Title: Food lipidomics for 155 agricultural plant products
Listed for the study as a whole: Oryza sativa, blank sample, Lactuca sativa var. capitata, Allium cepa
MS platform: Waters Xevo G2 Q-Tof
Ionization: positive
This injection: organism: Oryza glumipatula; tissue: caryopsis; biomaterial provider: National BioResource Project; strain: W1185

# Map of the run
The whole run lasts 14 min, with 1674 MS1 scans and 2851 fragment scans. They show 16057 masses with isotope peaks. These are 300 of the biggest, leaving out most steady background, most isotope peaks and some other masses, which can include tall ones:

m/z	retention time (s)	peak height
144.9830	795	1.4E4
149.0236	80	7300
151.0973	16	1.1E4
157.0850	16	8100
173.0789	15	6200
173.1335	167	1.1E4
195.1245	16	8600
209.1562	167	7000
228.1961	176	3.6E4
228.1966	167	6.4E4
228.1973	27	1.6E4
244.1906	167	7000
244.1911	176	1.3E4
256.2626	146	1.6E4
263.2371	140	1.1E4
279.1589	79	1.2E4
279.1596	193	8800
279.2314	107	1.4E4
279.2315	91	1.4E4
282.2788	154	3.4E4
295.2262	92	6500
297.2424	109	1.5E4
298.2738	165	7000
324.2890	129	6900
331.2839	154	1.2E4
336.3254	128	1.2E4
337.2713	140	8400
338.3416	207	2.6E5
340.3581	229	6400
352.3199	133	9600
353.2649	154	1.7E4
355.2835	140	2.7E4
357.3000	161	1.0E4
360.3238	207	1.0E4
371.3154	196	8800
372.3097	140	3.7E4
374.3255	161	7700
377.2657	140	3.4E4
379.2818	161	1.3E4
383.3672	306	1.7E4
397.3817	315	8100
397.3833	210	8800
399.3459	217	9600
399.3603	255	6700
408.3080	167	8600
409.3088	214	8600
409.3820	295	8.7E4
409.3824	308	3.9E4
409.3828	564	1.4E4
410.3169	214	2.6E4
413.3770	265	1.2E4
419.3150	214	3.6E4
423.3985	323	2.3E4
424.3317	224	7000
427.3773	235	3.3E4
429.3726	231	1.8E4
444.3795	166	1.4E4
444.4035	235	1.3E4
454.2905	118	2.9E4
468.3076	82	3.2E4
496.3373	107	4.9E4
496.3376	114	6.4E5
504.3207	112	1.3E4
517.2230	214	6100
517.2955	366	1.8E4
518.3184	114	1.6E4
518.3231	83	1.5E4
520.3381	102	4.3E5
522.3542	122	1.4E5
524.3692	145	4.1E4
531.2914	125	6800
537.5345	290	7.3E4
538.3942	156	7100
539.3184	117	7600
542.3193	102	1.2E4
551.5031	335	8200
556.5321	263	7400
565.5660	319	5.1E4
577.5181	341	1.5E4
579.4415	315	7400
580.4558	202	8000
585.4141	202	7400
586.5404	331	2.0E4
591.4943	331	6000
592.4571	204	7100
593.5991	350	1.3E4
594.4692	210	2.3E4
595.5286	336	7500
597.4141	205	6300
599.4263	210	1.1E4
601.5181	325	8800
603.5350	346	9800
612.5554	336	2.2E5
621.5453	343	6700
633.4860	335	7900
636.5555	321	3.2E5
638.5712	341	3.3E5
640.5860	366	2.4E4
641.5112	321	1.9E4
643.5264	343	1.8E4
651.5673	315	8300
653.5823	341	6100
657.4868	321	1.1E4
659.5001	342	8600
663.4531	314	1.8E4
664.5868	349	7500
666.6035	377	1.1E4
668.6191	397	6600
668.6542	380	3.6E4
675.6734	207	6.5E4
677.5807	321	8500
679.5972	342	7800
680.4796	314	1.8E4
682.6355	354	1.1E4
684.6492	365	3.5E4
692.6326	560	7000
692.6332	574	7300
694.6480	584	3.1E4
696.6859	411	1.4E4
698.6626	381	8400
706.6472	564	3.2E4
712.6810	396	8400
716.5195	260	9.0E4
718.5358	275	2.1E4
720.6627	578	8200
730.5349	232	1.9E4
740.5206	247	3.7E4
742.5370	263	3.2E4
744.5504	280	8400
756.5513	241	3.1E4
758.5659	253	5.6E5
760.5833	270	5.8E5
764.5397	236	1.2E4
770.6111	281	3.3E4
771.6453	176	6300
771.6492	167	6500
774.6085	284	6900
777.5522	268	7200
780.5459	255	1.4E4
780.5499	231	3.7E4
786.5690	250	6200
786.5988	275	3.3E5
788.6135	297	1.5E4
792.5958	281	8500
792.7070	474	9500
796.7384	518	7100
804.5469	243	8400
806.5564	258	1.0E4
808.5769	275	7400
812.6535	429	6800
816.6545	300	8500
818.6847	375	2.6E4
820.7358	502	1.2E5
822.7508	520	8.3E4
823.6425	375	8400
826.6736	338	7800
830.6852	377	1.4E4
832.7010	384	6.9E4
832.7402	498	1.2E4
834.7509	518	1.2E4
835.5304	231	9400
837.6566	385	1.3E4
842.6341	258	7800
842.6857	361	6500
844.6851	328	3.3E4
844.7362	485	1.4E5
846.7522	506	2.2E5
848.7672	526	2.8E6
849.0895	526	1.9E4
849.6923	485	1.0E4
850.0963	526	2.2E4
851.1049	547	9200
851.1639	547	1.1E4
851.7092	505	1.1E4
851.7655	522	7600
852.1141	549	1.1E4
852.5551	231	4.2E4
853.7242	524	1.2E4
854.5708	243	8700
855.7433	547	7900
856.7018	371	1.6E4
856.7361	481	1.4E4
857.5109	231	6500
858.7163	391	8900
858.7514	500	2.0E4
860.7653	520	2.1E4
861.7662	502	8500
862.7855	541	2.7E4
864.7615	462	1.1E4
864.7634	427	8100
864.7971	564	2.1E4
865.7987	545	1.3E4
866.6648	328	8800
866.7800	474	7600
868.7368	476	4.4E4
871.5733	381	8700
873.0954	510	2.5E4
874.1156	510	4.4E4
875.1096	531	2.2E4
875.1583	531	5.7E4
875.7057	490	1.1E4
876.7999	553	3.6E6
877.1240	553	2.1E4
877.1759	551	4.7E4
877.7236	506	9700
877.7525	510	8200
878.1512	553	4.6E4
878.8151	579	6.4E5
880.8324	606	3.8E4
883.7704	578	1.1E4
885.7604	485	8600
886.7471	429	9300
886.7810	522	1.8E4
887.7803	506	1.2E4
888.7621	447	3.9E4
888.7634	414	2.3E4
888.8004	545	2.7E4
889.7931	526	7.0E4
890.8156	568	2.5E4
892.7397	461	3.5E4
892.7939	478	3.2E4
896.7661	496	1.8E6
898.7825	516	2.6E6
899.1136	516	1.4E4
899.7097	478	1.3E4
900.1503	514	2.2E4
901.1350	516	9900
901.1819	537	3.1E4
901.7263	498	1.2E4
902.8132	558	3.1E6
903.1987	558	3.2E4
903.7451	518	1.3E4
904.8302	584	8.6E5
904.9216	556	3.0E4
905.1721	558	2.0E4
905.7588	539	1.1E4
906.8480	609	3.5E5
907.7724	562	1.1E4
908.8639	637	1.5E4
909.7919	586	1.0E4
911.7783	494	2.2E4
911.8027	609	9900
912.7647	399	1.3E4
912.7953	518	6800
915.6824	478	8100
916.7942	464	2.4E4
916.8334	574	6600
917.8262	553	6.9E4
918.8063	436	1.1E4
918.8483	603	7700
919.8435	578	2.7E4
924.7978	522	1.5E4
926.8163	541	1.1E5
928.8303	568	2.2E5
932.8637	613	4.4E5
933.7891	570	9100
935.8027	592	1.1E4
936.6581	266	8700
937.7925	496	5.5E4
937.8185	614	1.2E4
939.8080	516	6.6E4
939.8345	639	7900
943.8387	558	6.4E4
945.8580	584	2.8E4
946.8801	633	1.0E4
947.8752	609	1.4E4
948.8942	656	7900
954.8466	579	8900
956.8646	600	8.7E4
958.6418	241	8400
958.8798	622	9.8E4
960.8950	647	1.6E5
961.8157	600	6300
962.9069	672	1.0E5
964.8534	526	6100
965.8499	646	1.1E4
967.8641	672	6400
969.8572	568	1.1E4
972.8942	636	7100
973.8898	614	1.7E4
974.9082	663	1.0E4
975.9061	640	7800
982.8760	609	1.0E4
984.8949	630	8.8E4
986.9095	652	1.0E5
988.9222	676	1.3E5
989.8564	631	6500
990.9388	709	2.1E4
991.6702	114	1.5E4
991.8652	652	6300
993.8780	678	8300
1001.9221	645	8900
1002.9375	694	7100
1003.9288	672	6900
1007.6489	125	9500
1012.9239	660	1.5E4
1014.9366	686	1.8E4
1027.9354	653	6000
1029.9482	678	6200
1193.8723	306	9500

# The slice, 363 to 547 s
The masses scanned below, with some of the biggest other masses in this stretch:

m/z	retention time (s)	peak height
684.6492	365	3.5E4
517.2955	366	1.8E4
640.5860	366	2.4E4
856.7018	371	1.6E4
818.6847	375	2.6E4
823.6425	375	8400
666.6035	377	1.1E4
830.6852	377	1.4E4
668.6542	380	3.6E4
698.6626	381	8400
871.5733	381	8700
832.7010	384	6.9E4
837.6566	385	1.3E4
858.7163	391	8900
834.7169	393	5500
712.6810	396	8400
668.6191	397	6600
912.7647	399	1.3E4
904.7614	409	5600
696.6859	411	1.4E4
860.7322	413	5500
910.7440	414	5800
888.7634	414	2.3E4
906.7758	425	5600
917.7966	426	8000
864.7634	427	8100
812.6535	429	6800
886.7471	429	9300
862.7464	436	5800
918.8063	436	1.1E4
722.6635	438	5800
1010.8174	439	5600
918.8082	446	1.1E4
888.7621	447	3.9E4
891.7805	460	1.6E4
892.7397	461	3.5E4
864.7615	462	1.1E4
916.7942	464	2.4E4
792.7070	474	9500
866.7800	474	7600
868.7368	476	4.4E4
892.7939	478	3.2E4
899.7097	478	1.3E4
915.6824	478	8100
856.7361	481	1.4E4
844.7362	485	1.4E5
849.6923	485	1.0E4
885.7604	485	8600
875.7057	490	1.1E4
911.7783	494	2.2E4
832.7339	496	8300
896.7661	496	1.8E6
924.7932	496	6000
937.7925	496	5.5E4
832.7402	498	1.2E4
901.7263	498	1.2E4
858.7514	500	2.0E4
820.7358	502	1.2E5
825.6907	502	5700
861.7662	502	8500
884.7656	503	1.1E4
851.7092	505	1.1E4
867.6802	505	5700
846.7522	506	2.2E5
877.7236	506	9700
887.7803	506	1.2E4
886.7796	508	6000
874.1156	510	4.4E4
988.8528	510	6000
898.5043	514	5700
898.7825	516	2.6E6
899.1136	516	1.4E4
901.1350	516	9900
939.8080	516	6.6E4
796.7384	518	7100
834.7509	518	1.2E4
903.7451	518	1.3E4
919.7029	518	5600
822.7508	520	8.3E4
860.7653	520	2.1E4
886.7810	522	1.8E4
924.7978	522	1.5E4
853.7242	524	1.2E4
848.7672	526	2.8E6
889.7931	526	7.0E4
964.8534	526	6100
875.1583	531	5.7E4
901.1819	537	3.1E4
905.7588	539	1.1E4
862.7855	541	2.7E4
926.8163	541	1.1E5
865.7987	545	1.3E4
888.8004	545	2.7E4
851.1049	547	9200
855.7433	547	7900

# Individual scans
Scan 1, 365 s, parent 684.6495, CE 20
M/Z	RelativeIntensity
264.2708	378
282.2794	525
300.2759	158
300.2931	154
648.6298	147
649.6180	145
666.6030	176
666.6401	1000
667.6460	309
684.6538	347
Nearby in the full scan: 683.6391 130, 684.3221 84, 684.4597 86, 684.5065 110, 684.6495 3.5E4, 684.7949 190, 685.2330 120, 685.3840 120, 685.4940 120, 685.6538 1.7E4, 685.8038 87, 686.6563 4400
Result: Ion formula C42H86NO5+; adduct and structure open. Confidence 1.00. Class: Sphingolipids.
Annotated peaks:
- 264.2708 = C18H34N+
- 282.2794 = C18H36NO+
- 648.6298 = C42H82NO3+ (2 H2O lost)
- 649.6180 = C42H81O4+ (H2O + NH3 lost)
- 666.6401 = C42H84NO4+ (H2O lost)
- 684.6538 = C42H86NO5+ precursor

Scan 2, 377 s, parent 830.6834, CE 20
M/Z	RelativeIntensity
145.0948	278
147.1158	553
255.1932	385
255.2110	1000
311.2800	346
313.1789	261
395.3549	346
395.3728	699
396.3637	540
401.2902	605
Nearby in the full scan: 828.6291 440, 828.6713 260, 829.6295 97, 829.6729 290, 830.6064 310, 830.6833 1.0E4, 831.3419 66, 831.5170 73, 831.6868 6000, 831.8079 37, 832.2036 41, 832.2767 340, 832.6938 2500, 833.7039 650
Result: Ion formula C51H92NO7+; adduct and structure open. Confidence 0.97. Class: Steroids and steroid derivatives.
Annotated peaks:
- 147.1158 = C11H15+
- 255.2110 = C19H27+
- 313.1789 = C20H25O3+
- 396.3637 = C28H46N+
- 401.2902 = C22H41O6+

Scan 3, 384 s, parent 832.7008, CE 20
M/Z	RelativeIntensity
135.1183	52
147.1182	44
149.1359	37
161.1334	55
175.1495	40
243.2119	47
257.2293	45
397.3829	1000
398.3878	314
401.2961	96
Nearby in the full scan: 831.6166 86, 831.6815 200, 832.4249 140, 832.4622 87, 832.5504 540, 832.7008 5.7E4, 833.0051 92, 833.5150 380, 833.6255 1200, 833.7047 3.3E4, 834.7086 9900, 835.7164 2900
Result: Putatively Sitoindoside I (C51H90O7, [M+NH4]+): CCCCCCCCCCCCCCCC(=O)OCC1OC(OC2CCC3(C)C(=CCC4C3CCC3(C)C(C(C)CCC(CC)C(C)C)CCC43)C2)C(O)C(O)C1O The spectrum does not place double bonds or branches.
Annotated peaks:
- 161.1334 = C12H17+
- 175.1495 = C13H19+
- 243.2119 = C18H27+
- 397.3829 = C29H49+

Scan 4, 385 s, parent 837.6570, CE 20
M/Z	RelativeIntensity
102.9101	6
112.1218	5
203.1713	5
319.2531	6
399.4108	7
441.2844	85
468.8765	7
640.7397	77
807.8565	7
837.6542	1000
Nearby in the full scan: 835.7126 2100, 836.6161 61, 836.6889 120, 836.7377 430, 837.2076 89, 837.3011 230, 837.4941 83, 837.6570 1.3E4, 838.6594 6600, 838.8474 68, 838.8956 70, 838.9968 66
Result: Appears at about the same time as scan 3, and together they fit one molecule, C51H90O7, as [M+NH4]+ there and [M+Na]+ here. [M+Na]+ of C51H90O7; probably Sitoindoside I, CCCCCCCCCCCCCCCC(=O)OCC1OC(OC2CCC3(C)C(=CCC4C3CCC3(C)C(C(C)CCC(CC)C(C)C)CCC43)C2)C(O)C(O)C1O or a near isomer. Confidence 0.82. Class: Steroids and steroid derivatives. This ion alone may not settle the call.

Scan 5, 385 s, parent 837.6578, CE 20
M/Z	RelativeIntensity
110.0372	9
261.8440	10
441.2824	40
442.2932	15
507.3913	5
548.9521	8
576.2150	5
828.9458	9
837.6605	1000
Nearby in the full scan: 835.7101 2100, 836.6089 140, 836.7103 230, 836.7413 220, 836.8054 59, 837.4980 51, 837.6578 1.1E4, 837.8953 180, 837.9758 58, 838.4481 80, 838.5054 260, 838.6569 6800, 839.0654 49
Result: Appears at about the same time as scan 3, and together they fit one molecule, C51H90O7, as [M+NH4]+ there and [M+Na]+ here. [M+Na]+ of C51H90O7: Sitoindoside I, CCCCCCCCCCCCCCCC(=O)OCC1OC(OC2CCC3(C)C(=CCC4C3CCC3(C)C(C(C)CCC(CC)C(C)C)CCC43)C2)C(O)C(O)C1O, or an isomer much like it. Confidence 0.93. Class: Steroids and steroid derivatives. This ion alone may not settle the call.

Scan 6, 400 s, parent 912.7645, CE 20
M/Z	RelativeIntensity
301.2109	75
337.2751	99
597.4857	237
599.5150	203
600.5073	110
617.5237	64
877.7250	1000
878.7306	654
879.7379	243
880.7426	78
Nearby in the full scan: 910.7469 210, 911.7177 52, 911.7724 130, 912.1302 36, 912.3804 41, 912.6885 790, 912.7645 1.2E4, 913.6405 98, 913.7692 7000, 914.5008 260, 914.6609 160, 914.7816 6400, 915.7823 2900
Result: Ion formula C57H102NO7+; adduct and structure open. Confidence 0.91. Class: Glycerolipids.
Annotated peaks:
- 337.2751 = C21H37O3+
- 597.4857 = C39H65O4+
- 877.7250 = C57H97O6+ (H2O + NH3 lost)
- 878.7306 = C56H96NO6+

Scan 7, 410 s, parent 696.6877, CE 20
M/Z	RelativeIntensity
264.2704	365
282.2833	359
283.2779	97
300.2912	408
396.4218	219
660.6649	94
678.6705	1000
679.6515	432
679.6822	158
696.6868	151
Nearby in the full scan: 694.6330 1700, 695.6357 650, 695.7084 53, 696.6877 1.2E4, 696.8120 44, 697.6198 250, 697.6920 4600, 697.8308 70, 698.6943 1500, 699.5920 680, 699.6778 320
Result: Likely the lipid Cer 44:0;O3 (C44H89NO4, [M+H]+). A better scan would help confirm this. Confidence 0.72.
Annotated peaks:
- 264.2704 = C18H34N+
- 300.2912 = C18H38NO2+
- 396.4218 = C26H54NO+
- 660.6649 = C44H86NO2+ (2 H2O lost)
- 678.6705 = C44H88NO3+ (H2O lost)
- 696.6868 = C44H90NO4+ precursor

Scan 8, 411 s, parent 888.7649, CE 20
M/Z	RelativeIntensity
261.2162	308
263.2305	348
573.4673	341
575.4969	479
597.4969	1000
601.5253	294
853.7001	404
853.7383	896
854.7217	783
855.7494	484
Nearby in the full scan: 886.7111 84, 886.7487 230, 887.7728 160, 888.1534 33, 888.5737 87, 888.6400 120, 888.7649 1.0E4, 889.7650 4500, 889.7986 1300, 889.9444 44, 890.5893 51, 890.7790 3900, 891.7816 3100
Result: Tentative composition C55H102NO7+.

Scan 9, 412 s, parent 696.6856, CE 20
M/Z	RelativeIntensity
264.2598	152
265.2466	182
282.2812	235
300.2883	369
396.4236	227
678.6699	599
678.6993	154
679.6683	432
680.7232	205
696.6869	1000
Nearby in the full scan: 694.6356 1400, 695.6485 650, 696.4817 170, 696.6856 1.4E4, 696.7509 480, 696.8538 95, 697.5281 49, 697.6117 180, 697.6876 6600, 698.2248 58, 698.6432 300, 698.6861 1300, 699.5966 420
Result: Tentative composition C44H90NO4+.

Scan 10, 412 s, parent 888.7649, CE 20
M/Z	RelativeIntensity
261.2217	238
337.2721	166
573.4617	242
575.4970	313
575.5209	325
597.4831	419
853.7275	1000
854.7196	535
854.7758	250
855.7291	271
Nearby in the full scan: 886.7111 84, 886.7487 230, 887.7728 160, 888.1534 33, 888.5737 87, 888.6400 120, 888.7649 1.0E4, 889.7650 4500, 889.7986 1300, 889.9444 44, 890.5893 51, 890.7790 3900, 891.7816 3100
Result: Tentative composition C55H102NO7+. A better scan would help confirm this. Confidence 0.79.
Annotated peaks:
- 261.2217 = C18H29O+
- 337.2721 = C21H37O3+
- 575.5209 = C34H71O6+
- 853.7275 = C55H97O6+ (H2O + NH3 lost)
- 854.7196 = C54H96NO6+

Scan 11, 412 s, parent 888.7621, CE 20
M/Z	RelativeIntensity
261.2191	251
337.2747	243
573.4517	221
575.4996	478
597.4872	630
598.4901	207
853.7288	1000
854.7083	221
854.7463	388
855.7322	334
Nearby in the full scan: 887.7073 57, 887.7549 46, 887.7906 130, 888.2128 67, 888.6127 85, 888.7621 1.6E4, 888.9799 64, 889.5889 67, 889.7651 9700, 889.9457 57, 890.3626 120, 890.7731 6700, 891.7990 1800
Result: Ion formula C55H102NO7+; adduct and structure open. Confidence 0.96. Class: Glycerolipids. A better scan would help confirm this.
Annotated peaks:
- 337.2747 = C21H37O3+
- 573.4517 = C36H61O5+
- 575.4996 = C37H67O4+
- 853.7288 = C55H97O6+ (H2O + NH3 lost)

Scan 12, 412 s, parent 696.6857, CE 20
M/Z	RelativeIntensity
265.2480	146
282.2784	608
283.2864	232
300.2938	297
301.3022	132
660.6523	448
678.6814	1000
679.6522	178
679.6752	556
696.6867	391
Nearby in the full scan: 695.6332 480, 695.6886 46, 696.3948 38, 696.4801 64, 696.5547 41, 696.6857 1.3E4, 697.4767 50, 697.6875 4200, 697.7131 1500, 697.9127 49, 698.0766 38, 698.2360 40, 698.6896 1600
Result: Likely formula C44H89NO4 ([M+H]+, ion C44H90NO4+).

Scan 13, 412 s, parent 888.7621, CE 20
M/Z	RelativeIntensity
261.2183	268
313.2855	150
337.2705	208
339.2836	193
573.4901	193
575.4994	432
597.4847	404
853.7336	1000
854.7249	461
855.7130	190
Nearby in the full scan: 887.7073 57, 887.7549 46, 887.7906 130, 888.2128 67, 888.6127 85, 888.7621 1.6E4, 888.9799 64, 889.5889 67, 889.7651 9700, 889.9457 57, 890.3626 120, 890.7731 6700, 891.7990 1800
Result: Ion formula C55H102NO7+; adduct and structure open. Confidence 0.96. Class: Glycerolipids. A better scan would help confirm this.
Annotated peaks:
- 573.4901 = C37H65O4+
- 575.4994 = C37H67O4+
- 853.7336 = C55H97O6+ (H2O + NH3 lost)
- 854.7249 = C54H96NO6+

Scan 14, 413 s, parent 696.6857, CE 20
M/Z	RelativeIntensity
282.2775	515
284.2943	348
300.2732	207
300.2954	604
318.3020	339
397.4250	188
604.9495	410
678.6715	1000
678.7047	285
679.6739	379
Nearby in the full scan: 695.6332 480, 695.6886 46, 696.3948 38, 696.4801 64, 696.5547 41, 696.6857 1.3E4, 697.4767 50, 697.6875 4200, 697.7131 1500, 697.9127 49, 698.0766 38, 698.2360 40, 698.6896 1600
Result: Likely the lipid Cer 44:0;O3 (C44H89NO4, [M+H]+).

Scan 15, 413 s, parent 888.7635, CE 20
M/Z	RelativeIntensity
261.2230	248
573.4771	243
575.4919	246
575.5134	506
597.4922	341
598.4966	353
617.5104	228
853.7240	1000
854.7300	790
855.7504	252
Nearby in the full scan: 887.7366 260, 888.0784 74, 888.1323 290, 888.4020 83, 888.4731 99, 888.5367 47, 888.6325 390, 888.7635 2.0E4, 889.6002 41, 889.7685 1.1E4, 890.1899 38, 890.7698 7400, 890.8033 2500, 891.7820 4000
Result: Tentative composition C55H102NO7+. A better scan would help confirm this. Confidence 0.79.
Annotated peaks:
- 261.2230 = C18H29O+
- 617.5104 = C39H69O5+
- 853.7240 = C55H97O6+ (H2O + NH3 lost)
- 854.7300 = C54H96NO6+

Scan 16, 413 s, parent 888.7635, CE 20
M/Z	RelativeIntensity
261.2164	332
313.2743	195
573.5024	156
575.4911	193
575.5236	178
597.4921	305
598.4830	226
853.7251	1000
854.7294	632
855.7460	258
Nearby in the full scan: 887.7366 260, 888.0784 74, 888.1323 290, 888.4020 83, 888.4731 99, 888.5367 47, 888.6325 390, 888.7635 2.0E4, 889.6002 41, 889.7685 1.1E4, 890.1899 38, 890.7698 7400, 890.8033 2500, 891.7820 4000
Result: Tentative composition C55H102NO7+. A better scan would help confirm this. Confidence 0.79.
Annotated peaks:
- 313.2743 = C19H37O3+
- 575.5236 = C34H71O6+
- 853.7251 = C55H97O6+ (H2O + NH3 lost)
- 854.7294 = C54H96NO6+

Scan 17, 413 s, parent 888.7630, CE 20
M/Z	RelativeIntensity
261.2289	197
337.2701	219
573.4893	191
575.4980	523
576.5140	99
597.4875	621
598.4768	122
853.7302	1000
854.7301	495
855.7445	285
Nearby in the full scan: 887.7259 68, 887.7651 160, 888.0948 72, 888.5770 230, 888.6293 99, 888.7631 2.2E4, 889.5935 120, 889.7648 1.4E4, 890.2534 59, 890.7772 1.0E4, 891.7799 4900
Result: Ion formula C55H102NO7+; adduct and structure open. Confidence 0.96. Class: Glycerolipids. A better scan would help confirm this.
Annotated peaks:
- 573.4893 = C37H65O4+
- 853.7302 = C55H97O6+ (H2O + NH3 lost)
- 854.7301 = C54H96NO6+

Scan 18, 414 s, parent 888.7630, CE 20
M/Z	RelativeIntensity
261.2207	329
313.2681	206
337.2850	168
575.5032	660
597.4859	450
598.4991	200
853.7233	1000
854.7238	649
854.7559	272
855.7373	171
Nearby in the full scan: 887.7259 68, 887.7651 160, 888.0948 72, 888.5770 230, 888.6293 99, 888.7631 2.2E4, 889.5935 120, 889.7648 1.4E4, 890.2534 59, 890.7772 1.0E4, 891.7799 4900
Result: Tentative composition C55H102NO7+. A better scan would help confirm this. Confidence 0.79.
Annotated peaks:
- 261.2207 = C18H29O+
- 575.5032 = C37H67O4+
- 853.7233 = C55H97O6+ (H2O + NH3 lost)
- 854.7238 = C54H96NO6+

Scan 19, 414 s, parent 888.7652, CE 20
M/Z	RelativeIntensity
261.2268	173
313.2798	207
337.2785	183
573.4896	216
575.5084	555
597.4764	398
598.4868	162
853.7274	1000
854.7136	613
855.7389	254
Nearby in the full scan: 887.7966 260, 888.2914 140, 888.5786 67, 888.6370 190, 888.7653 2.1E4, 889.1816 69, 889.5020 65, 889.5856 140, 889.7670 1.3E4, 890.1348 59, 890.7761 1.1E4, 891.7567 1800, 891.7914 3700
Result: Tentative composition C55H102NO7+. Confidence 0.52.
Annotated peaks:
- 573.4896 = C37H65O4+
- 597.4764 = C35H65O7+
- 853.7274 = C55H97O6+ (H2O + NH3 lost)

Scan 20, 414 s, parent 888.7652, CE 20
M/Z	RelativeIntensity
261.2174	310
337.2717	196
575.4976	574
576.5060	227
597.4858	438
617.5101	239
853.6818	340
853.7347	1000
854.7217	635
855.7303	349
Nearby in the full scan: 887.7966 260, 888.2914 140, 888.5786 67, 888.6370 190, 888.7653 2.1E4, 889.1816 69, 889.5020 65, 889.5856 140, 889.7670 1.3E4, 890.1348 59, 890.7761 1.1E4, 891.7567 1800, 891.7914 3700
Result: Tentative composition C55H102NO7+. A better scan would help confirm this. Confidence 0.79.
Annotated peaks:
- 337.2717 = C21H37O3+
- 617.5101 = C39H69O5+
- 853.7347 = C55H97O6+ (H2O + NH3 lost)
- 854.7217 = C54H96NO6+

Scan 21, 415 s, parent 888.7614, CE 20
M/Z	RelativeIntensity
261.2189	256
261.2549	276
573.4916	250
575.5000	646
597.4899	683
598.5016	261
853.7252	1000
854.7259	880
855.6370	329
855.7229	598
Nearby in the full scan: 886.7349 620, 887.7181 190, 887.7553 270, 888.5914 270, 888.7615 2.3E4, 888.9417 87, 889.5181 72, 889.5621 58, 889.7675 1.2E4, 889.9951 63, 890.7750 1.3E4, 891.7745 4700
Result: Tentative composition C55H102NO7+. A better scan would help confirm this. Confidence 0.79.
Annotated peaks:
- 573.4916 = C37H65O4+
- 575.5000 = C37H67O4+
- 598.5016 = C35H68NO6+
- 853.7252 = C55H97O6+ (H2O + NH3 lost)
- 854.7259 = C54H96NO6+

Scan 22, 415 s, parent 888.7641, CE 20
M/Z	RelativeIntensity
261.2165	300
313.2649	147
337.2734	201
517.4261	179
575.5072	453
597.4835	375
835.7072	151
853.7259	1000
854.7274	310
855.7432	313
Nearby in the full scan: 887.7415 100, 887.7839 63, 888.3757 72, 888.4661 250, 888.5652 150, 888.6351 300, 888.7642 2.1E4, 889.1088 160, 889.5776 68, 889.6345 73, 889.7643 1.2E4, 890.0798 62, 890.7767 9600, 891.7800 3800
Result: Likely formula C55H98O7 ([M+NH4]+, ion C55H102NO7+). A better scan would help confirm this. Confidence 0.79.
Annotated peaks:
- 337.2734 = C21H37O3+
- 517.4261 = C33H57O4+
- 575.5072 = C37H67O4+
- 853.7259 = C55H97O6+ (H2O + NH3 lost)

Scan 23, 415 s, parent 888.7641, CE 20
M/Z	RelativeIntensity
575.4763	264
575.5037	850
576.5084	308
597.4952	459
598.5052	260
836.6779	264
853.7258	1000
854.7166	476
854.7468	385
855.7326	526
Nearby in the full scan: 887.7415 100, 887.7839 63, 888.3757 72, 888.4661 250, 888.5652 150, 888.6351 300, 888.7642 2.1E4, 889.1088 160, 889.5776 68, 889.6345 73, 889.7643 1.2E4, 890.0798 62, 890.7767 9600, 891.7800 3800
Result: Tentative composition C55H102NO7+. Confidence 0.84. Class: Glycerolipids. A better scan would help confirm this.
Annotated peaks:
- 575.5037 = C37H67O4+
- 598.5052 = C35H68NO6+
- 853.7258 = C55H97O6+ (H2O + NH3 lost)
- 854.7166 = C54H96NO6+

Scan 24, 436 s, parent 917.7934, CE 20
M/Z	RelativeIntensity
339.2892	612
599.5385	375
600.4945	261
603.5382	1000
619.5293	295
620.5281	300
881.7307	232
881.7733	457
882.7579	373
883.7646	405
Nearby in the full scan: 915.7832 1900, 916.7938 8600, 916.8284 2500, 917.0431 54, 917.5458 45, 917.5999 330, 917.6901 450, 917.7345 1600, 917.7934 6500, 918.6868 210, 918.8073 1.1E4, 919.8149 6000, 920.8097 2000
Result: Tentative composition C61H105O5+.
Annotated peaks:
- 339.2892 = C21H39O3+
- 599.5385 = C40H71O3+
- 603.5382 = C39H71O4+
- 619.5293 = C39H71O5+
- 881.7733 = C61H101O3+ (2 H2O lost)

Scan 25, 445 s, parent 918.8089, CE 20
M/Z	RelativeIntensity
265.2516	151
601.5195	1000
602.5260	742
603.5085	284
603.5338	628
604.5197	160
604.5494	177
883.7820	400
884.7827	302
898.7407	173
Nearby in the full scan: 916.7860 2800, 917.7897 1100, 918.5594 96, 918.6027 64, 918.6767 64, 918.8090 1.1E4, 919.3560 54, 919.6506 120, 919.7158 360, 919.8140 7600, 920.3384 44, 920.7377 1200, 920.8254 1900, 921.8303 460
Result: Ion formula C57H108NO7+; adduct and structure open. Confidence 0.95. Class: Glycerolipids.
Annotated peaks:
- 265.2516 = C18H33O+
- 601.5195 = C39H69O4+
- 603.5338 = C39H71O4+
- 604.5197 = C34H70NO7+
- 604.5494 = C35H74NO6+
- 883.7820 = C57H103O6+ (H2O + NH3 lost)

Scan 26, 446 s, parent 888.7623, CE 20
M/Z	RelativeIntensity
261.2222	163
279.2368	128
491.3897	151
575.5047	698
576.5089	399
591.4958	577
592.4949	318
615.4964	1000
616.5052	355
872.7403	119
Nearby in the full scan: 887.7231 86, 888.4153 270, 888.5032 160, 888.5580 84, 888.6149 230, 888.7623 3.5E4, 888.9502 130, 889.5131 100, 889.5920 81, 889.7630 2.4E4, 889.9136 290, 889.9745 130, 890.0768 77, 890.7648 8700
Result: Ion formula C55H102NO7+; adduct and structure open. Confidence 1.00. Class: Glycerolipids.
Annotated peaks:
- 261.2222 = C18H29O+
- 575.5047 = C37H67O4+
- 591.4958 = C37H67O5+
- 592.4949 = C36H66NO5+
- 615.4964 = C39H67O5+
- 872.7403 = C54H98NO7+ (CH4 lost)

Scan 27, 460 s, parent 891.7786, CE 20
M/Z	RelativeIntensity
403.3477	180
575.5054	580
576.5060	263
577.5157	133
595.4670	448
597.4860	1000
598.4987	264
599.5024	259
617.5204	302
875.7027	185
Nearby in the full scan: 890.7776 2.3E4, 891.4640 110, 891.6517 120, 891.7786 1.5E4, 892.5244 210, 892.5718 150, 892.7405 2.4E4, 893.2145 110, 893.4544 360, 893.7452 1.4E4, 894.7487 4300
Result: Ion formula C55H104NO7+; adduct and structure open. The selected precursor is its M+1 isotope peak.

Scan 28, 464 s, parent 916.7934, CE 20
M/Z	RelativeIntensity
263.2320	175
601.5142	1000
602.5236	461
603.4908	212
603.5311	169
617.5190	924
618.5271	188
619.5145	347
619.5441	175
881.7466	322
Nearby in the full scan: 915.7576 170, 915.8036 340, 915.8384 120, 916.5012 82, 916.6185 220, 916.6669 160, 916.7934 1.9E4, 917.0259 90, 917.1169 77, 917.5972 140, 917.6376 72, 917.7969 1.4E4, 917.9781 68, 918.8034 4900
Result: Ion formula C57H106NO7+; adduct and structure open. Confidence 0.96. Class: Glycerolipids.
Annotated peaks:
- 601.5142 = C39H69O4+
- 603.5311 = C39H71O4+
- 617.5190 = C39H69O5+
- 618.5271 = C35H72NO7+

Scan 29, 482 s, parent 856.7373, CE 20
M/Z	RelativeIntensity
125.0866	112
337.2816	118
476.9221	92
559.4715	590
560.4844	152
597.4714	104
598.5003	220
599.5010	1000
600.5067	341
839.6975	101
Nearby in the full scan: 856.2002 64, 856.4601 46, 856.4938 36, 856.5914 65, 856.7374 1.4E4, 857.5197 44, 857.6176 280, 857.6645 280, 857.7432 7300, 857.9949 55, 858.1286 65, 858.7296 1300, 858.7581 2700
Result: Ion formula C54H98NO6+; adduct and structure open. Confidence 0.98. Class: Glycerolipids.
Annotated peaks:
- 559.4715 = C36H63O4+
- 560.4844 = C32H66NO6+
- 598.5003 = C35H68NO6+
- 599.5010 = C39H67O4+

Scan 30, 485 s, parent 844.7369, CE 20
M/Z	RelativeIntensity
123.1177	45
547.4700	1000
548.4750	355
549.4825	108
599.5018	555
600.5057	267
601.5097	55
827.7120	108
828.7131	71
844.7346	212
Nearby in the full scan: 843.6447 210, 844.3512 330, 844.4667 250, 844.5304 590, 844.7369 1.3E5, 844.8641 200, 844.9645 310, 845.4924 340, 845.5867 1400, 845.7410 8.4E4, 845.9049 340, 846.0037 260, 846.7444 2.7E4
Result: triacylglycerol; TG 50:4; C53H94O6; [M+NH4]+.
Annotated peaks:
- 123.1177 = C9H15+
- 547.4700 = C35H63O4+
- 599.5018 = C39H67O4+
- 827.7120 = C53H95O6+ (NH3 lost)
- 828.7131 = C52H94NO6+ (CH4 lost)
- 844.7346 = C53H98NO6+ precursor

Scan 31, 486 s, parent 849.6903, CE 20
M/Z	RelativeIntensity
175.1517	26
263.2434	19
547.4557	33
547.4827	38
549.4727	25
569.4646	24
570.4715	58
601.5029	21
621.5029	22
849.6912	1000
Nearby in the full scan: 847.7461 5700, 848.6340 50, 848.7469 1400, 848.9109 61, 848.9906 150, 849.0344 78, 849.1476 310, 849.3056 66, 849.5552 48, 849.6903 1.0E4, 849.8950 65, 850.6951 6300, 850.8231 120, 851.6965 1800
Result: Appears at about the same time as scan 30, and together they fit one molecule, C53H94O6, as [M+NH4]+ there and [M+Na]+ here. The ion is then C53H94NaO6+.

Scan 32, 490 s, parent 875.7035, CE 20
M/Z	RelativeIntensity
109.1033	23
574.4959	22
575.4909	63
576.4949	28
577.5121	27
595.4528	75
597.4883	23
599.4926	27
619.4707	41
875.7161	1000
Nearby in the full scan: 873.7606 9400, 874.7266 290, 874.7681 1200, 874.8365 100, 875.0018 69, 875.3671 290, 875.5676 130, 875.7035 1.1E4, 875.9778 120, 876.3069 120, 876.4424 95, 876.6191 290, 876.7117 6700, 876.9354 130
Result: Ion formula C55H96NaO6+; adduct and structure open. This ion alone may not settle the call. Confidence 0.98.
Annotated peaks:
- 577.5121 = C35H70NaO4+
- 619.4707 = C39H64NaO4+
- 875.7161 = C55H96NaO6+ precursor

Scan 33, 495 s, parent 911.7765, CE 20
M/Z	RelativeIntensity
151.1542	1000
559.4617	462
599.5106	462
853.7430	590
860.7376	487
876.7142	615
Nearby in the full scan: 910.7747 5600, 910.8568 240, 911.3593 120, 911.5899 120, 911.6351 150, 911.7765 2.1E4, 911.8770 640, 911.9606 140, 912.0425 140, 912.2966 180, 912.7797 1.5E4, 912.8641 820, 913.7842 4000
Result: Ion formula C57H103N2O6+; adduct and structure open. This ion alone may not settle the call. Confidence 0.93.
Annotated peaks:
- 853.7430 = C54H97N2O5+ (C3H6O lost)

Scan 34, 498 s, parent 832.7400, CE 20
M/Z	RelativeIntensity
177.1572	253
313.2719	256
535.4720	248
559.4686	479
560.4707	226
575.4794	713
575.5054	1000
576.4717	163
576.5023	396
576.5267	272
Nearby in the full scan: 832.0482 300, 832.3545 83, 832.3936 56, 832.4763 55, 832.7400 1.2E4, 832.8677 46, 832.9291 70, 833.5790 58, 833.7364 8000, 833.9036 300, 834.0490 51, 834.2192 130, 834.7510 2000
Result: Ion formula C52H98NO6+; adduct and structure open. Confidence 0.92. Class: Glycerolipids.
Annotated peaks:
- 313.2719 = C19H37O3+
- 535.4720 = C34H63O4+
- 559.4686 = C36H63O4+
- 575.5054 = C37H67O4+
- 576.5023 = C36H66NO4+

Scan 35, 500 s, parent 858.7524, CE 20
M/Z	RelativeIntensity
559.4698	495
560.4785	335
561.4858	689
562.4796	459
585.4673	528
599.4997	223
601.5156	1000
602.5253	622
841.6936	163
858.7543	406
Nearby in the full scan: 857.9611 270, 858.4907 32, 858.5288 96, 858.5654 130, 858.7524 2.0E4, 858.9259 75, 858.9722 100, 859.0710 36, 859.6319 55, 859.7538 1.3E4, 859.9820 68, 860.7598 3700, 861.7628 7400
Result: Ion formula C54H100NO6+; adduct and structure open. Confidence 0.99. Class: Glycerolipids.
Annotated peaks:
- 559.4698 = C36H63O4+
- 561.4858 = C36H65O4+
- 562.4796 = C35H64NO4+
- 599.4997 = C39H67O4+
- 601.5156 = C39H69O4+
- 858.7543 = C54H100NO6+ precursor

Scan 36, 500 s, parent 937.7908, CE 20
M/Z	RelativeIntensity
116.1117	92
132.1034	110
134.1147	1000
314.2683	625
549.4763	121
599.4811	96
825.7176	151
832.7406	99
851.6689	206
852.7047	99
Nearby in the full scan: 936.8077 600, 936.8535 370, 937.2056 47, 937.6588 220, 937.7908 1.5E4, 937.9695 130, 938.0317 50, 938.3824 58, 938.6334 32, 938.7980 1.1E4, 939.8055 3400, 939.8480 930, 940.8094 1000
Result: Tentative composition C59H105N2O6+. This ion alone may not settle the call. Much of the strong signal is not assigned to this ion.

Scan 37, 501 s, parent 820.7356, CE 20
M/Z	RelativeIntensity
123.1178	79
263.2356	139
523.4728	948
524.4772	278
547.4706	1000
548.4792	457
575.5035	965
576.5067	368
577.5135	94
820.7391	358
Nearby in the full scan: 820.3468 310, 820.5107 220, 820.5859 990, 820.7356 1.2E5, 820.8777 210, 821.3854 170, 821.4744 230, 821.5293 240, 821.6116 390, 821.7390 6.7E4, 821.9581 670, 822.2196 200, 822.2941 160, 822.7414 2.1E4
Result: Lipid: TG 48:2 (C51H94O6, [M+NH4]+).
Annotated peaks:
- 123.1178 = C9H15+
- 263.2356 = C18H31O+
- 523.4728 = C33H63O4+
- 547.4706 = C35H63O4+
- 575.5035 = C37H67O4+
- 820.7391 = C51H98NO6+ precursor

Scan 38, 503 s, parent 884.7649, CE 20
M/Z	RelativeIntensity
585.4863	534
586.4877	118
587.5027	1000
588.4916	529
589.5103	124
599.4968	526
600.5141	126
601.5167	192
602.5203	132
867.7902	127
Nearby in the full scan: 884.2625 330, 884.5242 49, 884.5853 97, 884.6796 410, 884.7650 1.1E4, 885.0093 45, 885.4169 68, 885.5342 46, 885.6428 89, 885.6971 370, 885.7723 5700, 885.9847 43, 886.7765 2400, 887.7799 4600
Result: [M+NH4]+ of TG 53:5, C56H98O6 (rule-based lipid annotation).
Annotated peaks:
- 585.4863 = C38H65O4+
- 587.5027 = C38H67O4+
- 601.5167 = C39H69O4+

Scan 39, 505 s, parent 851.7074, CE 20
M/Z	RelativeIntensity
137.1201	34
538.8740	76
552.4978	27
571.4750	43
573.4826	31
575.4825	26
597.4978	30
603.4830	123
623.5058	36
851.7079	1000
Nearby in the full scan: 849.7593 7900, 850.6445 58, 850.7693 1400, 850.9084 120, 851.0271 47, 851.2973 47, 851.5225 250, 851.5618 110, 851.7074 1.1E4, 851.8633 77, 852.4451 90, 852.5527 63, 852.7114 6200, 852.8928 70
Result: Ion formula C53H96NaO6+; adduct and structure open. This ion alone may not settle the call.

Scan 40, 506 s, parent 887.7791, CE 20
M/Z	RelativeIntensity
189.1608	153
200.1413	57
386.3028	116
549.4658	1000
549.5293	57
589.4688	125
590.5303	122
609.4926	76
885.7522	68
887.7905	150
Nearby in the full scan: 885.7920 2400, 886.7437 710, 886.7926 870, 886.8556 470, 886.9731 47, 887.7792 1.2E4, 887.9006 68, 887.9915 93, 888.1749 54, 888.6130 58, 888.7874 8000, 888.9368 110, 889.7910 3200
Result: Ion formula C55H103N2O6+; adduct and structure open. This ion alone may not settle the call. Confidence 0.93.
Annotated peaks:
- 189.1608 = C9H21N2O2+
- 549.4658 = C33H61N2O4+
- 887.7905 = C55H103N2O6+ precursor

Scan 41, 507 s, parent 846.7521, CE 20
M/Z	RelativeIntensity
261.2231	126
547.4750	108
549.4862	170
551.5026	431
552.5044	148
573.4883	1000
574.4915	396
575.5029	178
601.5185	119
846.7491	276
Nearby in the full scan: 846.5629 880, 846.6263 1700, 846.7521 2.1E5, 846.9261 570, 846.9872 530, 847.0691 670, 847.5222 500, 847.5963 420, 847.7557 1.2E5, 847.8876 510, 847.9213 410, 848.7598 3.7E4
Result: Comes out with scan 39, and together they fit one molecule, C53H96O6, as [M+Na]+ there and [M+NH4]+ here. Level 3: TG 50:3 | C53H96O6 | [M+NH4]+.
Annotated peaks:
- 261.2231 = C18H29O+
- 547.4750 = C35H63O4+
- 549.4862 = C35H65O4+
- 551.5026 = C35H67O4+
- 573.4883 = C37H65O4+
- 575.5029 = C37H67O4+
- 601.5185 = C39H69O4+
- 846.7491 = C53H100NO6+ precursor

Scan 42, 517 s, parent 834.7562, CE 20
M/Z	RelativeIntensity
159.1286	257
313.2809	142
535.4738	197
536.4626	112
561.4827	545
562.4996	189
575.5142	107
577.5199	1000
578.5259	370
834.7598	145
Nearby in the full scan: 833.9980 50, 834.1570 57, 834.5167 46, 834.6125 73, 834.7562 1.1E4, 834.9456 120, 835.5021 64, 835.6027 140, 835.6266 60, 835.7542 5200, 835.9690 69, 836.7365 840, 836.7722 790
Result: [M+NH4]+ of TG 49:2, C52H96O6 (rule-based lipid annotation).
Annotated peaks:
- 535.4738 = C34H63O4+
- 562.4996 = C32H68NO6+
- 577.5199 = C37H69O4+
- 834.7598 = C52H100NO6+ precursor

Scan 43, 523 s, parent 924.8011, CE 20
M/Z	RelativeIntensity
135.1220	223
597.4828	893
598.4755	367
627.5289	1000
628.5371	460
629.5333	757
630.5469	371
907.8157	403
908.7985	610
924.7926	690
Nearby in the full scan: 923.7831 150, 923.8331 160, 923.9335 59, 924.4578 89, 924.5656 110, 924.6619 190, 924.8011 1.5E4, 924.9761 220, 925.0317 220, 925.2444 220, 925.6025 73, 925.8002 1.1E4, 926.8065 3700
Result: Formula only (level 4): ion C59H106NO6+; adduct uncertain.
Annotated peaks:
- 597.4828 = C39H65O4+
- 630.5469 = C40H72NO4+
- 924.7926 = C59H106NO6+ precursor

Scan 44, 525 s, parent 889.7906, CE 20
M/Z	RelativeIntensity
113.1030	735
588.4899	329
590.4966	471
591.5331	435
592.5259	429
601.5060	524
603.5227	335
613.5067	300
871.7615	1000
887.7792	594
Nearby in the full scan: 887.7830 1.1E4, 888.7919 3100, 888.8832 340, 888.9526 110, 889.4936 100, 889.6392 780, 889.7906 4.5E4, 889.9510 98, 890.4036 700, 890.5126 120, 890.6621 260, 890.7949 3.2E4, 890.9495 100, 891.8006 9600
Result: Ion formula C55H105N2O6+; adduct and structure open. This ion alone may not settle the call. Confidence 0.92.
Annotated peaks:
- 592.5259 = C37H70NO4+

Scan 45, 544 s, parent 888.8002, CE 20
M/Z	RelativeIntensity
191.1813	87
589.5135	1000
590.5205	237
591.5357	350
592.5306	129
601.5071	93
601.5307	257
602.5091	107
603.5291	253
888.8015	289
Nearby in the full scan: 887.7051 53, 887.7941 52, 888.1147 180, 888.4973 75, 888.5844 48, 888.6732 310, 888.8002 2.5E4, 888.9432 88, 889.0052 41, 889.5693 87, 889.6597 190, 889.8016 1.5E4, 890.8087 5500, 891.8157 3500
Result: Ion formula C56H106NO6+; adduct and structure open.

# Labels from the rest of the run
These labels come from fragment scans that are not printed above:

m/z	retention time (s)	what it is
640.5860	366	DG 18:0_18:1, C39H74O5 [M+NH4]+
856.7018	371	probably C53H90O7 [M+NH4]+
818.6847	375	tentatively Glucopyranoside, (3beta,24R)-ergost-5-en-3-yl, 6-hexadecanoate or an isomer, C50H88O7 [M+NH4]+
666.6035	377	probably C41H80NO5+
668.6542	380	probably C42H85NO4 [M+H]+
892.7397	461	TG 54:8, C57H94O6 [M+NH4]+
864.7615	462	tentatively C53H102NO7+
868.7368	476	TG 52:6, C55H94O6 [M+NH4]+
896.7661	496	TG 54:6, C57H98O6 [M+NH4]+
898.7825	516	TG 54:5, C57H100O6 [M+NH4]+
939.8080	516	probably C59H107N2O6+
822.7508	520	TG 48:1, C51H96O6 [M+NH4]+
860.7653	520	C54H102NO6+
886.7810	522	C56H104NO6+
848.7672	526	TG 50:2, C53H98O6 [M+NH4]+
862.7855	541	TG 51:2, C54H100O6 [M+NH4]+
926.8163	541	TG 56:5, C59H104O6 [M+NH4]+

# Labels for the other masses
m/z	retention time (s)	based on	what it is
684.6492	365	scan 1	C42H86NO5+
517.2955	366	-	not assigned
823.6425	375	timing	probably [M+Na]+ of the molecule that gives 818.6847 (C50H88O7)
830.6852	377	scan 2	C51H92NO7+
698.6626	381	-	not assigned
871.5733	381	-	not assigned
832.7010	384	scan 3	putatively Sitoindoside I or an isomer, C51H90O7 [M+NH4]+
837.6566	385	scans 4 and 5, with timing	probably [M+Na]+ of the molecule that gives 832.7010 (putatively Sitoindoside I or an isomer)
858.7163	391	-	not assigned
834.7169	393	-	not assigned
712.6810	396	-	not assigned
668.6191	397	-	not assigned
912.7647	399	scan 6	C57H102NO7+
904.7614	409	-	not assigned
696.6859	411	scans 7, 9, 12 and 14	likely Cer 44:0;O3, C44H89NO4 [M+H]+
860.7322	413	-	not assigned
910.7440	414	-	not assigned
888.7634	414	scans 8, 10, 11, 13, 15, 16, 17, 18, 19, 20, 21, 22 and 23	probably C55H98O7 [M+NH4]+
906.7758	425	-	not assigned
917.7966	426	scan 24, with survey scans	probably an isotope peak of 916.7933, and not the ion that its scan alone suggests
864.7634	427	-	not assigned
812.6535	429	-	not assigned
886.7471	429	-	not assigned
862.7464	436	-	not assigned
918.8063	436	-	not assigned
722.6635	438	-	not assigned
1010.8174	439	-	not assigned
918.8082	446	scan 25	C57H108NO7+
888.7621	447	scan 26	C55H102NO7+
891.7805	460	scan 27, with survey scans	probably an isotope peak of 890.7784
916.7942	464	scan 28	C57H106NO7+
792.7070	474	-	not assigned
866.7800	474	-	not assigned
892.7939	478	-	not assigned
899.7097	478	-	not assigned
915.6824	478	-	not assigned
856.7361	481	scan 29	C54H98NO6+
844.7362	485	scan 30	TG 50:4, C53H94O6 [M+NH4]+
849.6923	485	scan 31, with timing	probably [M+Na]+ of the molecule that gives 844.7362 (TG 50:4)
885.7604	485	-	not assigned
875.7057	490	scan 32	probably C55H96NaO6+
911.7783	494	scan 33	probably C57H103N2O6+
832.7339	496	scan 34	C52H98NO6+
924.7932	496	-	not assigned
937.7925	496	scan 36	tentatively C59H105N2O6+ (the spectrum may be mixed)
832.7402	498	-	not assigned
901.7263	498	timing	probably [M+Na]+ of the molecule that gives 896.7661 (TG 54:6)
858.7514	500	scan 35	C54H100NO6+
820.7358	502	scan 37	TG 48:2, C51H94O6 [M+NH4]+
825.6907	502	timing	probably [M+Na]+ of the molecule that gives 820.7358 (TG 48:2)
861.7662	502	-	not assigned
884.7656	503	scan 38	TG 53:5, C56H98O6 [M+NH4]+
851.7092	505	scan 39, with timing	probably [M+Na]+ of the molecule that gives 846.7522 (TG 50:3)
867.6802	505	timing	probably [M+K]+ of the molecule that gives 846.7522 (TG 50:3)
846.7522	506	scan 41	TG 50:3, C53H96O6 [M+NH4]+
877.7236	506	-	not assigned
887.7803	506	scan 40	probably C55H103N2O6+
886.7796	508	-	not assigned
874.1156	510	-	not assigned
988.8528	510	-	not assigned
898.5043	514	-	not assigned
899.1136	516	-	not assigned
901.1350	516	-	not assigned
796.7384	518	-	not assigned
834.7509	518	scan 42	TG 49:2, C52H96O6 [M+NH4]+
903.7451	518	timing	probably [M+Na]+ of the molecule that gives 898.7825 (TG 54:5)
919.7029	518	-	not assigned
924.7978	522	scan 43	C59H106NO6+
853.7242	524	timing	probably [M+Na]+ of the molecule that gives 848.7672 (TG 50:2)
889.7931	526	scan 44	probably C55H105N2O6+
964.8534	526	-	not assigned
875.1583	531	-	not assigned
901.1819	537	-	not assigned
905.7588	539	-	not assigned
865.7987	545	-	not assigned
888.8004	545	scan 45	probably C56H106NO6+
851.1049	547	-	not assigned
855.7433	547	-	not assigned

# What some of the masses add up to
- At 375 s, 2 masses probably come from one molecule, tentatively Glucopyranoside, (3beta,24R)-ergost-5-en-3-yl, 6-hexadecanoate or an isomer (C50H88O7): 818.6847 [M+NH4]+ and 823.6425 [M+Na]+.
- At 384 s, 2 masses probably come from one molecule, putatively Sitoindoside I or an isomer (C51H90O7): 832.7010 [M+NH4]+ and 837.6566 [M+Na]+.
- At 485 s, 2 masses probably come from one molecule, TG 50:4 (C53H94O6): 844.7362 [M+NH4]+ and 849.6923 [M+Na]+.
- At 496 s, 2 masses probably come from one molecule, TG 54:6 (C57H98O6): 896.7661 [M+NH4]+ and 901.7263 [M+Na]+.
- At 502 s, 2 masses probably come from one molecule, TG 48:2 (C51H94O6): 820.7358 [M+NH4]+ and 825.6907 [M+Na]+.
- At 506 s, 3 masses probably come from one molecule, TG 50:3 (C53H96O6): 846.7522 [M+NH4]+, 851.7092 [M+Na]+ and 867.6802 [M+K]+.
- At 516 s, 2 masses probably come from one molecule, TG 54:5 (C57H100O6): 898.7825 [M+NH4]+ and 903.7451 [M+Na]+.
- At 526 s, 2 masses probably come from one molecule, TG 50:2 (C53H98O6): 848.7672 [M+NH4]+ and 853.7242 [M+Na]+.